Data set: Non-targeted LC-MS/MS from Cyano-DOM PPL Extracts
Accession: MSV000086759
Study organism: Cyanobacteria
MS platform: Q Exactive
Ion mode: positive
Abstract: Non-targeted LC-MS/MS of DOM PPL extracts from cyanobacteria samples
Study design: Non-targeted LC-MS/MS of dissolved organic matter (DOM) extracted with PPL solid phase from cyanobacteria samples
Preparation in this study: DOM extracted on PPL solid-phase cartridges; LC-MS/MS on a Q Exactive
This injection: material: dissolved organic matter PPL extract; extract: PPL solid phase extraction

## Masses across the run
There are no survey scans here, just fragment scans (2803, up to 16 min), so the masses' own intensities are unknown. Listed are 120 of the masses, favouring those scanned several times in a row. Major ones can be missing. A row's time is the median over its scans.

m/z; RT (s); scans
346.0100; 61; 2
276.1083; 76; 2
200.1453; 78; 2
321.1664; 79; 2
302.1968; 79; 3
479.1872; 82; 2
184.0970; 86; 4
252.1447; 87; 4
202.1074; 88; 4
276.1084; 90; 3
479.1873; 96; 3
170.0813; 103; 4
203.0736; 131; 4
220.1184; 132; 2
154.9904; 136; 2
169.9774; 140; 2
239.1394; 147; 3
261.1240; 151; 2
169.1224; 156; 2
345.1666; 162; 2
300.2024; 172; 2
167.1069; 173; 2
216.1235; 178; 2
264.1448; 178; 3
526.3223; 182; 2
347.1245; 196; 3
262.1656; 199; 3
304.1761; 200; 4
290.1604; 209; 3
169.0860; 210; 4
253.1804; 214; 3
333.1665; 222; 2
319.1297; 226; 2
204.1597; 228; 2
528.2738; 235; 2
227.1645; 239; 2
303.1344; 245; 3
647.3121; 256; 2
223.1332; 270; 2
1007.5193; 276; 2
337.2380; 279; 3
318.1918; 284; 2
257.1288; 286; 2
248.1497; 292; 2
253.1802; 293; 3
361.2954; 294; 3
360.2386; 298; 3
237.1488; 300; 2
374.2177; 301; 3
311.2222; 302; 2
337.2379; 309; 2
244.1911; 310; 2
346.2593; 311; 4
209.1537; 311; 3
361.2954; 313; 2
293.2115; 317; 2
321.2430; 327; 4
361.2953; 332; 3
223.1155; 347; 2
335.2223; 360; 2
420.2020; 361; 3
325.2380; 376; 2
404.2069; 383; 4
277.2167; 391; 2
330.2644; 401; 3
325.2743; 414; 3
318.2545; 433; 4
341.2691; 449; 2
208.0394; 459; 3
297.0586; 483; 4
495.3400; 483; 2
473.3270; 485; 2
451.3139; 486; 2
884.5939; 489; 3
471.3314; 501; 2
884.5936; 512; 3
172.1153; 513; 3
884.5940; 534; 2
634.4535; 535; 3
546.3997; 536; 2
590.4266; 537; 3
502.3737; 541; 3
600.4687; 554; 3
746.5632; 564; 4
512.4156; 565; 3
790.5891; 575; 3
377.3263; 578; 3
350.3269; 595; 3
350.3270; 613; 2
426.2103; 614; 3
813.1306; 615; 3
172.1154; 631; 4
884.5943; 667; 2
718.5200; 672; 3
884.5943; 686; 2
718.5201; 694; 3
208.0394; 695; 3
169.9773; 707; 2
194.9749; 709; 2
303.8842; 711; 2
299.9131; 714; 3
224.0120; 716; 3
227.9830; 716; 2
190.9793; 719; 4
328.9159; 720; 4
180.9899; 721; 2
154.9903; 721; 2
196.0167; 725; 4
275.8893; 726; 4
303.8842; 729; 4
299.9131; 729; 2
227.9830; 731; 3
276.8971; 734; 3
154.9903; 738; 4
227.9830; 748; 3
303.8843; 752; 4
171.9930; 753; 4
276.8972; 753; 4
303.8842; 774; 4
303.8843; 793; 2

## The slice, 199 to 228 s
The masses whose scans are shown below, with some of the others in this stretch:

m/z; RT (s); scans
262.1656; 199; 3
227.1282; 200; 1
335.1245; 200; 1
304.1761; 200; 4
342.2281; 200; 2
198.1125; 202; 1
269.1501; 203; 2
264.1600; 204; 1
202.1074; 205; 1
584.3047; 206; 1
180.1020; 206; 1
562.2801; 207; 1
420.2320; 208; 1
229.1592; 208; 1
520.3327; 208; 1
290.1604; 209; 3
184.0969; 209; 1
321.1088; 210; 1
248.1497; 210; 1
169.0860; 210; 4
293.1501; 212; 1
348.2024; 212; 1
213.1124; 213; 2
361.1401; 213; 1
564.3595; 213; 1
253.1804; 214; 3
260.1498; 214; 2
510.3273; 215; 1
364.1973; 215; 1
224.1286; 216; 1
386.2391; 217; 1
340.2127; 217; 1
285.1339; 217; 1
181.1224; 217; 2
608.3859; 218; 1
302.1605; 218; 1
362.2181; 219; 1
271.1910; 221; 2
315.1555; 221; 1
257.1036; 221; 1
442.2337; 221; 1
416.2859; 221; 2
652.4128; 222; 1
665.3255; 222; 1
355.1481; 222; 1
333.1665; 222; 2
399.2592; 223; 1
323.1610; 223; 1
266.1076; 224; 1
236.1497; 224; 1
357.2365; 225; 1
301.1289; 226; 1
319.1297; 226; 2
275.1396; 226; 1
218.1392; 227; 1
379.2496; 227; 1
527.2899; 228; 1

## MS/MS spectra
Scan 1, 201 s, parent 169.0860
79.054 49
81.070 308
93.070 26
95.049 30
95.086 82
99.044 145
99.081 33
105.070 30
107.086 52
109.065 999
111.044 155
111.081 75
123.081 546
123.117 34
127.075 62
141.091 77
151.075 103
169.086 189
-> The ion is C9H13O3+.
Annotated peaks:
- m/z 169.086 precursor
- m/z 151.075 C9H11O2+ (loss of H2O)
- m/z 141.091 C8H13O2+ (loss of CO)
- m/z 127.075 C7H11O2+ (loss of C2H2O)
- m/z 123.081 C8H11O+ (loss of CH2O2)
- m/z 111.081 C7H11O+ (loss of C2H2O2)
- m/z 111.044 C6H7O2+ (loss of C3H6O)
- m/z 109.065 C7H9O+ (loss of C2H4O2)
- m/z 107.086 C8H11+ (loss of CH2O3)
- m/z 99.044 C5H7O2+ (loss of C4H6O)
- m/z 95.086 C7H11+ (loss of C2H2O3)
- m/z 81.070 C6H9+ (loss of C3H4O3)
- m/z 79.054 C6H7+ (loss of C3H6O3)

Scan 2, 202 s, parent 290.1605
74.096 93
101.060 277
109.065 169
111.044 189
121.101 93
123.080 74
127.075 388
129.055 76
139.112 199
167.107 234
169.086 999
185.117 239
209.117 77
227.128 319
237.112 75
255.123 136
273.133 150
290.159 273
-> The ion is C13H24NO6+.
Annotated peaks:
- m/z 290.159 precursor
- m/z 273.133 C13H21O6+ (loss of NH3)
- m/z 255.123 C13H19O5+ (loss of H2O + NH3)
- m/z 237.112 C13H17O4+ (loss of 2 H2O + NH3)
- m/z 227.128 C12H19O4+ (loss of CH5NO2)
- m/z 209.117 C12H17O3+
- m/z 185.117 C10H17O3+ (loss of C3H7NO3)
- m/z 169.086 C9H13O3+ (loss of C4H11NO3)
- m/z 167.107 C10H15O2+ (loss of C3H9NO4)
- m/z 139.112 C9H15O+ (loss of C4H9NO5)
- m/z 129.055 C6H9O3+ (loss of C7H15NO3)
- m/z 127.075 C7H11O2+ (loss of C6H13NO4)
- m/z 123.080 C8H11O+ (loss of C5H13NO5)
- m/z 121.101 C9H13+ (loss of C4H11NO6)
- m/z 111.044 C6H7O2+ (loss of C7H17NO4)
- m/z 109.065 C7H9O+ (loss of C6H15NO5)
- m/z 101.060 C5H9O2+ (loss of C8H15NO4)

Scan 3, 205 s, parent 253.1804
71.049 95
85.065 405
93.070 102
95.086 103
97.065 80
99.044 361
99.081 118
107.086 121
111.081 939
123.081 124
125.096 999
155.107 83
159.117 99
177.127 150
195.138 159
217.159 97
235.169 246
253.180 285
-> The ion is C15H25O3+.
Annotated peaks:
- m/z 253.180 precursor
- m/z 235.169 C15H23O2+ (loss of H2O)
- m/z 217.159 C15H21O+ (loss of 2 H2O)
- m/z 195.138 C12H19O2+ (loss of C3H6O)
- m/z 177.127 C12H17O+ (loss of C3H8O2)
- m/z 159.117 C12H15+
- m/z 155.107 C9H15O2+ (loss of C6H10O)
- m/z 125.096 C8H13O+ (loss of C7H12O2)
- m/z 123.081 C8H11O+ (loss of C7H14O2)
- m/z 111.081 C7H11O+ (loss of C8H14O2)
- m/z 107.086 C8H11+ (loss of C7H14O3)
- m/z 99.081 C6H11O+ (loss of C9H14O2)
- m/z 99.044 C5H7O2+ (loss of C10H18O)
- m/z 97.065 C6H9O+ (loss of C9H16O2)
- m/z 95.086 C7H11+ (loss of C8H14O3)
- m/z 93.070 C7H9+ (loss of C8H16O3)
- m/z 85.065 C5H9O+ (loss of C10H16O2)
- m/z 71.049 C4H7O+ (loss of C11H18O2)

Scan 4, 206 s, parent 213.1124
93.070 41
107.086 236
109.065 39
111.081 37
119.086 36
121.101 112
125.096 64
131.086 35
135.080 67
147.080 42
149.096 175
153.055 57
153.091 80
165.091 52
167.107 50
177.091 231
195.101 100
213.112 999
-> The ion is C11H17O4+.
Annotated peaks:
- m/z 213.112 precursor
- m/z 195.101 C11H15O3+ (loss of H2O)
- m/z 177.091 C11H13O2+ (loss of 2 H2O)
- m/z 167.107 C10H15O2+ (loss of CH2O2)
- m/z 165.091 C10H13O2+ (loss of CH4O2)
- m/z 153.091 C9H13O2+ (loss of C2H4O2)
- m/z 153.055 C8H9O3+ (loss of C3H8O)
- m/z 149.096 C10H13O+ (loss of CH2O2 + H2O)
- m/z 147.080 C10H11O+
- m/z 135.080 C9H11O+ (loss of C2H6O3)
- m/z 131.086 C10H11+
- m/z 125.096 C8H13O+ (loss of C3H4O3)
- m/z 121.101 C9H13+ (loss of C2H4O4)
- m/z 119.086 C9H11+ (loss of C2H6O4)
- m/z 111.081 C7H11O+ (loss of C4H6O3)
- m/z 109.065 C7H9O+ (loss of C4H8O3)
- m/z 107.086 C8H11+ (loss of C3H6O4)
- m/z 93.070 C7H9+ (loss of C4H8O4)

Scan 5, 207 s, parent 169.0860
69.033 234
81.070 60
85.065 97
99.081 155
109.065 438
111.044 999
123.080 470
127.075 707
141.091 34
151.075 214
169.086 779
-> The ion is C9H13O3+.
Annotated peaks:
- m/z 169.086 precursor
- m/z 151.075 C9H11O2+ (loss of H2O)
- m/z 127.075 C7H11O2+ (loss of C2H2O)
- m/z 123.080 C8H11O+ (loss of CH2O2)
- m/z 111.044 C6H7O2+ (loss of C3H6O)
- m/z 109.065 C7H9O+ (loss of C2H4O2)
- m/z 99.081 C6H11O+ (loss of C3H2O2)
- m/z 85.065 C5H9O+ (loss of C4H4O2)
- m/z 81.070 C6H9+ (loss of C3H4O3)
- m/z 69.033 C4H5O+ (loss of C5H8O2)

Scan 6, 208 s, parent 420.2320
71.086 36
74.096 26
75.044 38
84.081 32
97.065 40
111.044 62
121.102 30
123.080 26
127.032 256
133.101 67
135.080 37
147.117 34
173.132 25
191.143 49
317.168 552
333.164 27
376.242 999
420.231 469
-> Losses from the precursor: CO2 to 376.242. Candidate ion formulas, none certain: C22H34N3O3S+, score 0.62. If right, neutral C22H33N3O3S, [M+H]+. If C22H34N3O3S+: fragment formulas: 376.242 C21H34N3OS+, 317.168 C18H25N2OS+, 191.143 C13H19O+, 133.101 C10H13+, 127.032 C5H7N2S+, 111.044 C6H7O2+.

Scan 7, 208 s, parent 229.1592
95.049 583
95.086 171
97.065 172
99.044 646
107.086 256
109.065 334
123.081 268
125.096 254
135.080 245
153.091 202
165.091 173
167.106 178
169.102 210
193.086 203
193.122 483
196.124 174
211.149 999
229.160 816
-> The ion is C16H21O+.
Annotated peaks:
- m/z 229.160 precursor
- m/z 211.149 C16H19+ (loss of H2O)
- m/z 196.124 C15H16+•
- m/z 169.102 C13H13+ (loss of C3H8O)
- m/z 135.080 C9H11O+ (loss of C7H10)
- m/z 125.096 C8H13O+ (loss of C8H8)
- m/z 123.081 C8H11O+ (loss of C8H10)
- m/z 109.065 C7H9O+ (loss of C9H12)
- m/z 107.086 C8H11+ (loss of C8H10O)
- m/z 97.065 C6H9O+ (loss of C10H12)
- m/z 95.086 C7H11+ (loss of C9H10O)
- m/z 95.049 C6H7O+ (loss of C10H14)
Candidates for C16H20O [M+H]+, with the chance of each:
- 2-phenyladamantan-2-ol, OC1(c2ccccc2)C2CC3CC(C2)CC1C3 0.21
- none of these 0.79

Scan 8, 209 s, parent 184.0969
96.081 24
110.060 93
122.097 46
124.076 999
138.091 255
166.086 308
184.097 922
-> Likely formula C9H13NO3 ([M+H]+, ion C9H14NO3+).
Annotated peaks:
- m/z 184.097 precursor
- m/z 166.086 C9H12NO2+ (loss of H2O)
- m/z 138.091 C8H12NO+ (loss of CH2O2)
- m/z 124.076 C7H10NO+ (loss of C2H4O2)
- m/z 122.097 C8H12N+ (loss of CH2O3)
- m/z 110.060 C6H8NO+ (loss of C3H6O2)
Candidates for C9H13NO3 [M+H]+, with the chance of each:
- CC1(C)OC(=O)C2C(=O)NCCC21 0.07
- O=C(O)CC12CCCN1C(=O)CC2 (in silico) 0.04
- none of these 0.89

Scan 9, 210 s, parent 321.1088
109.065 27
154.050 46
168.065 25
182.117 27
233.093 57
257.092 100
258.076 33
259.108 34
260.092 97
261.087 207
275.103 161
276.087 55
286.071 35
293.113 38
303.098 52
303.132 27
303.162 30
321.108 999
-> The ion is C15H17N2O6+.
Annotated peaks:
- m/z 321.108 precursor
- m/z 303.098 C15H15N2O5+ (loss of H2O)
- m/z 293.113 C14H17N2O5+ (loss of CO)
- m/z 286.071 C15H12NO5+ (loss of H2O + NH3)
- m/z 276.087 C14H14NO5+ (loss of CH3NO)
- m/z 275.103 C14H15N2O4+ (loss of CH2O2)
- m/z 261.087 C13H13N2O4+ (loss of C2H4O2)
- m/z 260.092 C14H14NO4+ (loss of CH3NO2)
- m/z 259.108 C14H15N2O3+ (loss of CH2O3)
- m/z 258.076 C14H12NO4+ (loss of CH5NO2)
- m/z 257.092 C14H13N2O3+ (loss of CH2O2 + H2O)
- m/z 233.093 C12H13N2O3+ (loss of C3H4O3)
- m/z 168.065 C8H10NO3+ (loss of C7H7NO3)
- m/z 154.050 C7H8NO3+ (loss of C8H9NO3)
- m/z 109.065 C7H9O+

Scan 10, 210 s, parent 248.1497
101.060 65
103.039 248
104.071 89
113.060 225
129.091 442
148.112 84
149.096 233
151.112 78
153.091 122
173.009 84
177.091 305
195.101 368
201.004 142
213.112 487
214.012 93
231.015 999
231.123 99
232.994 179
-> Likely formula C11H18O5 ([M+NH4]+, ion C11H22NO5+).
Annotated peaks:
- m/z 231.123 C11H19O5+ (loss of NH3)
- m/z 213.112 C11H17O4+ (loss of H2O + NH3)
- m/z 195.101 C11H15O3+ (loss of 2 H2O + NH3)
- m/z 177.091 C11H13O2+
- m/z 153.091 C9H13O2+
- m/z 151.112 C10H15O+
- m/z 149.096 C10H13O+
- m/z 129.091 C7H13O2+ (loss of C4H9NO3)
- m/z 113.060 C6H9O2+ (loss of C5H13NO3)
- m/z 103.039 C4H7O3+ (loss of C7H15NO2)
- m/z 101.060 C5H9O2+ (loss of C6H13NO3)

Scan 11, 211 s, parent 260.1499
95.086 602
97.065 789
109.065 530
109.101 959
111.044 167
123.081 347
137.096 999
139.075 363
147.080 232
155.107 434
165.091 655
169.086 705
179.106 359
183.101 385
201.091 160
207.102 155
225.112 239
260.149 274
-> The ion is C12H22NO5+.
Annotated peaks:
- m/z 260.149 precursor
- m/z 225.112 C12H17O4+ (loss of H2O + NH3)
- m/z 207.102 C12H15O3+ (loss of 2 H2O + NH3)
- m/z 183.101 C10H15O3+ (loss of C2H7NO2)
- m/z 179.106 C11H15O2+
- m/z 169.086 C9H13O3+ (loss of C3H9NO2)
- m/z 165.091 C10H13O2+
- m/z 155.107 C9H15O2+ (loss of C3H7NO3)
- m/z 147.080 C10H11O+
- m/z 139.075 C8H11O2+ (loss of C4H11NO3)
- m/z 137.096 C9H13O+ (loss of C3H9NO4)
- m/z 123.081 C8H11O+ (loss of C4H11NO4)
- m/z 111.044 C6H7O2+ (loss of C6H15NO3)
- m/z 109.101 C8H13+ (loss of C4H9NO5)
- m/z 109.065 C7H9O+ (loss of C5H13NO4)
- m/z 97.065 C6H9O+ (loss of C6H13NO4)
- m/z 95.086 C7H11+ (loss of C5H11NO5)

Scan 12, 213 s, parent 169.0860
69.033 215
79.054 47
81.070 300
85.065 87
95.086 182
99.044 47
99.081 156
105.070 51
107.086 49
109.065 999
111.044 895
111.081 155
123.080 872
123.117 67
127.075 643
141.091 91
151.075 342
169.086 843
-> The ion is C9H13O3+.
Annotated peaks:
- m/z 169.086 precursor
- m/z 151.075 C9H11O2+ (loss of H2O)
- m/z 141.091 C8H13O2+ (loss of CO)
- m/z 127.075 C7H11O2+ (loss of C2H2O)
- m/z 123.080 C8H11O+ (loss of CH2O2)
- m/z 111.081 C7H11O+ (loss of C2H2O2)
- m/z 111.044 C6H7O2+ (loss of C3H6O)
- m/z 109.065 C7H9O+ (loss of C2H4O2)
- m/z 107.086 C8H11+ (loss of CH2O3)
- m/z 105.070 C8H9+ (loss of CH2O2 + H2O)
- m/z 99.081 C6H11O+ (loss of C3H2O2)
- m/z 99.044 C5H7O2+ (loss of C4H6O)
- m/z 95.086 C7H11+ (loss of C2H2O3)
- m/z 85.065 C5H9O+ (loss of C4H4O2)
- m/z 81.070 C6H9+ (loss of C3H4O3)
- m/z 79.054 C6H7+ (loss of C3H6O3)
- m/z 69.033 C4H5O+ (loss of C5H8O2)

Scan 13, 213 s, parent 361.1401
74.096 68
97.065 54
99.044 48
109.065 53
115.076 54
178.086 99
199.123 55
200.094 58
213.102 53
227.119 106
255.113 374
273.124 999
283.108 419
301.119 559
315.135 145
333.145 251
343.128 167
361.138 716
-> Likely formula C18H20N2O6 ([M+H]+, ion C18H21N2O6+).
Annotated peaks:
- m/z 361.138 precursor
- m/z 343.128 C18H19N2O5+ (loss of H2O)
- m/z 333.145 C17H21N2O5+ (loss of CO)
- m/z 315.135 C17H19N2O4+ (loss of CH2O2)
- m/z 301.119 C16H17N2O4+ (loss of C2H4O2)
- m/z 283.108 C16H15N2O3+ (loss of C2H6O3)
- m/z 273.124 C15H17N2O3+ (loss of C3H4O3)
- m/z 255.113 C15H15N2O2+ (loss of C3H6O4)
- m/z 227.119 C14H15N2O+ (loss of C4H6O5)
- m/z 213.102 C13H13N2O+ (loss of C5H8O5)
- m/z 199.123 C13H15N2+ (loss of C5H6O6)
- m/z 178.086 C10H12NO2+ (loss of C8H9NO4)
- m/z 115.076 C6H11O2+
- m/z 109.065 C7H9O+
- m/z 99.044 C5H7O2+
- m/z 97.065 C6H9O+
- m/z 74.096 C4H12N+
Candidates for C18H20N2O6 [M+H]+, with the chance of each:
- CC1=C(CCC(=O)O)C(=Cc2[nH]c(C=O)c(C)c2CCC(=O)O)NC1=O (in silico) 0.09
- Cc1c(-c2[nH]c(C=O)c(CCC(=O)O)c2C)[nH]c(C=O)c1CCC(=O)O (in silico) 0.03
- Cc1c(C=O)[nH]c(-c2[nH]c(C=O)c(C)c2CCC(=O)O)c1CCC(=O)O (in silico) 0.03
- none of these 0.85

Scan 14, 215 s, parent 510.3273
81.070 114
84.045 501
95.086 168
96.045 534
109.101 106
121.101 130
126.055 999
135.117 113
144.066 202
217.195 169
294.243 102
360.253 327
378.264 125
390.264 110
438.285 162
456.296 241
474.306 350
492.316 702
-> Ion formula probably C24H48NO10+.
Annotated peaks:
- m/z 492.316 C24H46NO9+ (loss of H2O)
- m/z 474.306 C24H44NO8+ (loss of 2 H2O)
- m/z 456.296 C24H42NO7+ (loss of 3 H2O)
- m/z 438.285 C24H40NO6+
- m/z 390.264 C23H36NO4+
- m/z 378.264 C22H36NO4+
- m/z 360.253 C22H34NO3+
- m/z 217.195 C16H25+
- m/z 144.066 C6H10NO3+
- m/z 135.117 C10H15+
- m/z 126.055 C6H8NO2+
- m/z 121.101 C9H13+
- m/z 109.101 C8H13+
- m/z 96.045 C5H6NO+
- m/z 95.086 C7H11+
- m/z 84.045 C4H6NO+
- m/z 81.070 C6H9+

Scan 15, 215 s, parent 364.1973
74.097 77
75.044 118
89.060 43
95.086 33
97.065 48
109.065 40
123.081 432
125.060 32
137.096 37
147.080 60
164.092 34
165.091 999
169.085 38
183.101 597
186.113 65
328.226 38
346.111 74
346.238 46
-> Likely formula C16H26O8 ([M+NH4]+, ion C16H30NO8+).
Annotated peaks:
- m/z 186.113 C9H16NO3+ (loss of C7H14O5)
- m/z 183.101 C10H15O3+ (loss of C6H15NO5)
- m/z 165.091 C10H13O2+
- m/z 147.080 C10H11O+
- m/z 123.081 C8H11O+
- m/z 109.065 C7H9O+
- m/z 97.065 C6H9O+
- m/z 89.060 C4H9O2+
- m/z 75.044 C3H7O2+

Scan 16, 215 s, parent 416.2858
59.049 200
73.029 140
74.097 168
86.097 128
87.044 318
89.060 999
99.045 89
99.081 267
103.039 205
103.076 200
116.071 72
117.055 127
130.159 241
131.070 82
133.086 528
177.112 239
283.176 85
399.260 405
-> The ion is C18H42NO9+.
Annotated peaks:
- m/z 399.260 C18H39O9+ (loss of NH3)
- m/z 283.176 C12H27O7+ (loss of C6H15NO2)
- m/z 177.112 C8H17O4+
- m/z 133.086 C6H13O3+
- m/z 131.070 C6H11O3+
- m/z 117.055 C5H9O3+
- m/z 103.076 C5H11O2+
- m/z 103.039 C4H7O3+
- m/z 99.081 C6H11O+
- m/z 99.045 C5H7O2+
- m/z 89.060 C4H9O2+
- m/z 87.044 C4H7O2+
- m/z 73.029 C3H5O2+
- m/z 59.049 C3H7O+

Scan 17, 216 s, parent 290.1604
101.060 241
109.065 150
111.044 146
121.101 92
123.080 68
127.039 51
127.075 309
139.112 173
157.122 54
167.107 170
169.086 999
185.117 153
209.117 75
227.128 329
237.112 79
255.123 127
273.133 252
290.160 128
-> The ion is C13H24NO6+.
Annotated peaks:
- m/z 290.160 precursor
- m/z 273.133 C13H21O6+ (loss of NH3)
- m/z 255.123 C13H19O5+ (loss of H2O + NH3)
- m/z 237.112 C13H17O4+ (loss of 2 H2O + NH3)
- m/z 227.128 C12H19O4+ (loss of CH5NO2)
- m/z 209.117 C12H17O3+
- m/z 185.117 C10H17O3+ (loss of C3H7NO3)
- m/z 169.086 C9H13O3+ (loss of C4H11NO3)
- m/z 167.107 C10H15O2+ (loss of C3H9NO4)
- m/z 157.122 C9H17O2+ (loss of C4H7NO4)
- m/z 139.112 C9H15O+ (loss of C4H9NO5)
- m/z 127.075 C7H11O2+ (loss of C6H13NO4)
- m/z 127.039 C6H7O3+ (loss of C7H17NO3)
- m/z 123.080 C8H11O+ (loss of C5H13NO5)
- m/z 121.101 C9H13+ (loss of C4H11NO6)
- m/z 111.044 C6H7O2+ (loss of C7H17NO4)
- m/z 109.065 C7H9O+ (loss of C6H15NO5)
- m/z 101.060 C5H9O2+ (loss of C8H15NO4)

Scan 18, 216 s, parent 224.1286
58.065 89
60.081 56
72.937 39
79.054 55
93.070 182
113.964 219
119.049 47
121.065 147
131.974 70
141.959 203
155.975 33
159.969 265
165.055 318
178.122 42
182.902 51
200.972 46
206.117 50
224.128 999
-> The ion is C12H18NO3+.
Annotated peaks:
- m/z 224.128 precursor
- m/z 206.117 C12H16NO2+ (loss of H2O)
- m/z 178.122 C11H16NO+ (loss of CH2O2)
- m/z 165.055 C9H9O3+ (loss of C3H9N)
- m/z 121.065 C8H9O+ (loss of C4H9NO2)
- m/z 119.049 C8H7O+ (loss of C4H11NO2)
- m/z 93.070 C7H9+ (loss of C5H9NO3)
- m/z 79.054 C6H7+ (loss of C6H11NO3)
- m/z 60.081 C3H10N+ (loss of C9H8O3)
- m/z 58.065 C3H8N+ (loss of C9H10O3)

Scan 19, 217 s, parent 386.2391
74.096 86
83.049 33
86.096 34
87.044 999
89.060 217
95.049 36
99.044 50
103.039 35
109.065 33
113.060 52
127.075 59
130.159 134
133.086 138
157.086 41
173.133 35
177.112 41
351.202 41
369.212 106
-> Likely formula C16H32O9 ([M+NH4]+, ion C16H36NO9+).
Annotated peaks:
- m/z 369.212 C16H33O9+ (loss of NH3)
- m/z 351.202 C16H31O8+ (loss of H2O + NH3)
- m/z 177.112 C8H17O4+
- m/z 157.086 C8H13O3+
- m/z 133.086 C6H13O3+
- m/z 127.075 C7H11O2+
- m/z 113.060 C6H9O2+
- m/z 99.044 C5H7O2+
- m/z 89.060 C4H9O2+
- m/z 87.044 C4H7O2+
Candidates for C16H32O9 [M+NH4]+, with the chance of each:
- CC(=O)OCCOCCOCCOCCOCCOCCOCCO (in silico) 0.07
- COC(=O)CCOCCOCCOCCOCCOCCOCCO 0.03
- none of these 0.90

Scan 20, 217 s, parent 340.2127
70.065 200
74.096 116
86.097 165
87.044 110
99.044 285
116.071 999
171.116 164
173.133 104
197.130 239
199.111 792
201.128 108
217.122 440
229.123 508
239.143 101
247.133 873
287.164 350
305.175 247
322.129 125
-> The ion is C18H30NO5+.
Annotated peaks:
- m/z 305.175 C18H25O4+ (loss of H2O + NH3)
- m/z 287.164 C18H23O3+ (loss of 2 H2O + NH3)
- m/z 247.133 C15H19O3+
- m/z 239.143 C17H19O+
- m/z 229.123 C15H17O2+
- m/z 173.133 C13H17+ (loss of C5H13NO5)
- m/z 171.116 C13H15+
- m/z 99.044 C5H7O2+
- m/z 87.044 C4H7O2+

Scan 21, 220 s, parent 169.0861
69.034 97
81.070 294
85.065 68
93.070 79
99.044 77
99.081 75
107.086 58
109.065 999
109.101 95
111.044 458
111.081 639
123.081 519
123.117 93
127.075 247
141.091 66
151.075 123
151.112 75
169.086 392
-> The ion is C9H13O3+. May be an in-source fragment.
Annotated peaks:
- m/z 169.086 precursor
- m/z 151.075 C9H11O2+ (loss of H2O)
- m/z 141.091 C8H13O2+ (loss of CO)
- m/z 127.075 C7H11O2+ (loss of C2H2O)
- m/z 123.081 C8H11O+ (loss of CH2O2)
- m/z 111.081 C7H11O+ (loss of C2H2O2)
- m/z 111.044 C6H7O2+ (loss of C3H6O)
- m/z 109.065 C7H9O+ (loss of C2H4O2)
- m/z 107.086 C8H11+ (loss of CH2O3)
- m/z 99.081 C6H11O+ (loss of C3H2O2)
- m/z 99.044 C5H7O2+ (loss of C4H6O)
- m/z 93.070 C7H9+ (loss of C2H4O3)
- m/z 85.065 C5H9O+ (loss of C4H4O2)
- m/z 81.070 C6H9+ (loss of C3H4O3)
- m/z 69.034 C4H5O+ (loss of C5H8O2)

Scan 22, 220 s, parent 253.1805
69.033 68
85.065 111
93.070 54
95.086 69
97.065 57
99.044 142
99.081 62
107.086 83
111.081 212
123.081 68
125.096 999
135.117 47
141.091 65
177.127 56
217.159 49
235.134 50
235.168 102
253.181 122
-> The ion is C15H25O3+.
Annotated peaks:
- m/z 253.181 precursor
- m/z 217.159 C15H21O+ (loss of 2 H2O)
- m/z 177.127 C12H17O+ (loss of C3H8O2)
- m/z 141.091 C8H13O2+ (loss of C7H12O)
- m/z 135.117 C10H15+ (loss of C5H10O3)
- m/z 125.096 C8H13O+ (loss of C7H12O2)
- m/z 123.081 C8H11O+ (loss of C7H14O2)
- m/z 111.081 C7H11O+ (loss of C8H14O2)
- m/z 107.086 C8H11+ (loss of C7H14O3)
- m/z 99.081 C6H11O+ (loss of C9H14O2)
- m/z 99.044 C5H7O2+ (loss of C10H18O)
- m/z 97.065 C6H9O+ (loss of C9H16O2)
- m/z 95.086 C7H11+ (loss of C8H14O3)
- m/z 93.070 C7H9+ (loss of C8H16O3)
- m/z 85.065 C5H9O+ (loss of C10H16O2)
- m/z 69.033 C4H5O+ (loss of C11H20O2)

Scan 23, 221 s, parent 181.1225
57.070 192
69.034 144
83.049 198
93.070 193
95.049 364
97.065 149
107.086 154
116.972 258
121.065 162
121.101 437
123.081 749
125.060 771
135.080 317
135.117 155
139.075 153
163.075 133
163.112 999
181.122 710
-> The ion is C11H17O2+.
Annotated peaks:
- m/z 181.122 precursor
- m/z 163.112 C11H15O+ (loss of H2O)
- m/z 139.075 C8H11O2+ (loss of C3H6)
- m/z 135.117 C10H15+ (loss of CH2O2)
- m/z 135.080 C9H11O+ (loss of C2H6O)
- m/z 125.060 C7H9O2+ (loss of C4H8)
- m/z 123.081 C8H11O+ (loss of C3H6O)
- m/z 121.101 C9H13+ (loss of C2H4O2)
- m/z 121.065 C8H9O+ (loss of C3H8O)
- m/z 107.086 C8H11+ (loss of C3H6O2)
- m/z 97.065 C6H9O+ (loss of C5H8O)
- m/z 95.049 C6H7O+ (loss of C5H10O)
- m/z 93.070 C7H9+ (loss of C4H8O2)
- m/z 83.049 C5H7O+ (loss of C6H10O)
- m/z 69.034 C4H5O+ (loss of C7H12O)
- m/z 57.070 C4H9+ (loss of C7H8O2)

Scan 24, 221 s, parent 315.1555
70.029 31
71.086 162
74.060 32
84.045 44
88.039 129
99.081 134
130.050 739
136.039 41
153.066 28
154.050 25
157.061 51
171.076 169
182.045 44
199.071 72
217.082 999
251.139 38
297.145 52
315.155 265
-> The ion is C14H23N2O6+. Likely class: Carboxylic acids and derivatives.
Annotated peaks:
- m/z 315.155 precursor
- m/z 297.145 C14H21N2O5+ (loss of H2O)
- m/z 217.082 C8H13N2O5+ (loss of C6H10O)
- m/z 199.071 C8H11N2O4+ (loss of C6H12O2)
- m/z 182.045 C8H8NO4+ (loss of C6H15NO2)
- m/z 171.076 C7H11N2O3+ (loss of C7H12O3)
- m/z 157.061 C6H9N2O3+ (loss of C8H14O3)
- m/z 136.039 C7H6NO2+ (loss of C7H17NO4)
- m/z 130.050 C5H8NO3+ (loss of C9H15NO3)
- m/z 99.081 C6H11O+
- m/z 88.039 C3H6NO2+
- m/z 84.045 C4H6NO+
- m/z 71.086 C5H11+

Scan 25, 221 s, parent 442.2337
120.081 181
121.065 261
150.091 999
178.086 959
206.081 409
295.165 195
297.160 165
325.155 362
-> Likely formula C24H31N3O5 ([M+H]+, ion C24H32N3O5+). Likely class: Carboxylic acids and derivatives.
Annotated peaks:
- m/z 325.155 C19H21N2O3+ (loss of C5H11NO2)
- m/z 297.160 C18H21N2O2+ (loss of C6H11NO3)
- m/z 295.165 C15H23N2O4+ (loss of C9H9NO)
- m/z 206.081 C11H12NO3+
- m/z 178.086 C10H12NO2+
- m/z 150.091 C9H12NO+
- m/z 121.065 C8H9O+
- m/z 120.081 C8H10N+

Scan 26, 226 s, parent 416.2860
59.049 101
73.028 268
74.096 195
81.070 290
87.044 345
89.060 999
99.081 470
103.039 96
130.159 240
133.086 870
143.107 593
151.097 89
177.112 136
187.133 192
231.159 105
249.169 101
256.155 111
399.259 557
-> The ion is C18H42NO9+.
Annotated peaks:
- m/z 399.259 C18H39O9+ (loss of NH3)
- m/z 187.133 C10H19O3+
- m/z 177.112 C8H17O4+
- m/z 151.097 C6H15O4+
- m/z 143.107 C8H15O2+
- m/z 133.086 C6H13O3+
- m/z 103.039 C4H7O3+
- m/z 99.081 C6H11O+
- m/z 89.060 C4H9O2+
- m/z 87.044 C4H7O2+
- m/z 81.070 C6H9+
- m/z 73.028 C3H5O2+
- m/z 59.049 C3H7O+

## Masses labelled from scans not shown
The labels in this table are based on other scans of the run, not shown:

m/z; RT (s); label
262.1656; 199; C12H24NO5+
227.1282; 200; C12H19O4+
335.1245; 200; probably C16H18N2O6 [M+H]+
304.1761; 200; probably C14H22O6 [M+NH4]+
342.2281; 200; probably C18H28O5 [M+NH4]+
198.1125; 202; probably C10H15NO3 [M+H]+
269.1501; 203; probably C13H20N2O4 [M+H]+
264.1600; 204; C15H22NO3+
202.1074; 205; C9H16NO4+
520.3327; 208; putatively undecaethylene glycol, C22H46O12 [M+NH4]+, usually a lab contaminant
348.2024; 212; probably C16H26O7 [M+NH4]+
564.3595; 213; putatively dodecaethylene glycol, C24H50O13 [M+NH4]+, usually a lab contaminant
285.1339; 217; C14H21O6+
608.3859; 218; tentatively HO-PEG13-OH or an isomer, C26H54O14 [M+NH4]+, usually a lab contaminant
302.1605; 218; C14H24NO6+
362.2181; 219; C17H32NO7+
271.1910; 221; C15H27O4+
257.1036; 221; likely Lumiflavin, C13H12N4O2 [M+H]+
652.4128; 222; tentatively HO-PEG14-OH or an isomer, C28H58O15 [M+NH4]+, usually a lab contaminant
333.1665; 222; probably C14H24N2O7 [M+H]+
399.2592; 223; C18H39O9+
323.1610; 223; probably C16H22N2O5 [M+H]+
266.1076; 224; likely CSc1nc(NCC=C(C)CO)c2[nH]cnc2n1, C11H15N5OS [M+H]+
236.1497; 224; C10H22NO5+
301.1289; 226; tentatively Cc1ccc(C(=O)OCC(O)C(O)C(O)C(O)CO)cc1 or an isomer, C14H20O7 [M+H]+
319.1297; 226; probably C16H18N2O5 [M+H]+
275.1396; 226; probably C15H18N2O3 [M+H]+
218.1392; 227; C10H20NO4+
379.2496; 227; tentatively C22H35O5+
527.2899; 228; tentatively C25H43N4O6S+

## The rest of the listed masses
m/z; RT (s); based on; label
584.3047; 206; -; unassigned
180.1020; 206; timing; probably [M+H-H2O]+ of the molecule that gives 198.1125 (C10H15NO3)
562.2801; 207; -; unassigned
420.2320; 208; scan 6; unassigned
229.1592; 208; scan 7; C16H21O+
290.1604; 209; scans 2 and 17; C13H24NO6+
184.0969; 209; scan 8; probably C9H13NO3 [M+H]+
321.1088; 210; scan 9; C15H17N2O6+
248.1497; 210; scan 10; probably C11H18O5 [M+NH4]+
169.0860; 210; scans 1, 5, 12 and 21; C9H13O3+
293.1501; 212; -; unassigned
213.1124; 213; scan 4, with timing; probably [M+H-H2O]+ of the molecule that gives 248.1497 (C11H18O5)
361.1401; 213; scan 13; probably C18H20N2O6 [M+H]+
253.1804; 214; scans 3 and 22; C15H25O3+
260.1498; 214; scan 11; C12H22NO5+
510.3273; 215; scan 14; tentatively C24H48NO10+
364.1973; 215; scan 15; probably C16H26O8 [M+NH4]+
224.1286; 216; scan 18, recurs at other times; C12H18NO3+ (perhaps background, or a peak's tail)
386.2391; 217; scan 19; probably C16H32O9 [M+NH4]+, in a PEG-type series, so probably a contaminant
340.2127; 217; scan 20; C18H30NO5+
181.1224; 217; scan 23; C11H17O2+
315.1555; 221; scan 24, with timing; probably [M+H-H2O]+ of the molecule that gives 333.1665 (C14H24N2O7)
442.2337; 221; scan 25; probably C24H31N3O5 [M+H]+
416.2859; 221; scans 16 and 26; C18H42NO9+, in a PEG-type series, so probably a contaminant
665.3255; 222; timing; probably [2M+H]+ of the molecule that gives 333.1665 (C14H24N2O7)
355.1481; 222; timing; probably [M+Na]+ of the molecule that gives 333.1665 (C14H24N2O7)
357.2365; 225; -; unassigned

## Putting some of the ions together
- At 202 s, 2 masses probably come from one molecule, C10H15NO3: 198.1125 [M+H]+ and 180.1020 [M+H-H2O]+.
- At 210 s, 2 masses probably come from one molecule, C11H18O5: 248.1497 [M+NH4]+ and 213.1124 [M+H-H2O]+.
- At 222 s, 4 masses probably come from one molecule, C14H24N2O7: 333.1665 [M+H]+, 355.1481 [M+Na]+, 315.1555 [M+H-H2O]+ and 665.3255 [2M+H]+.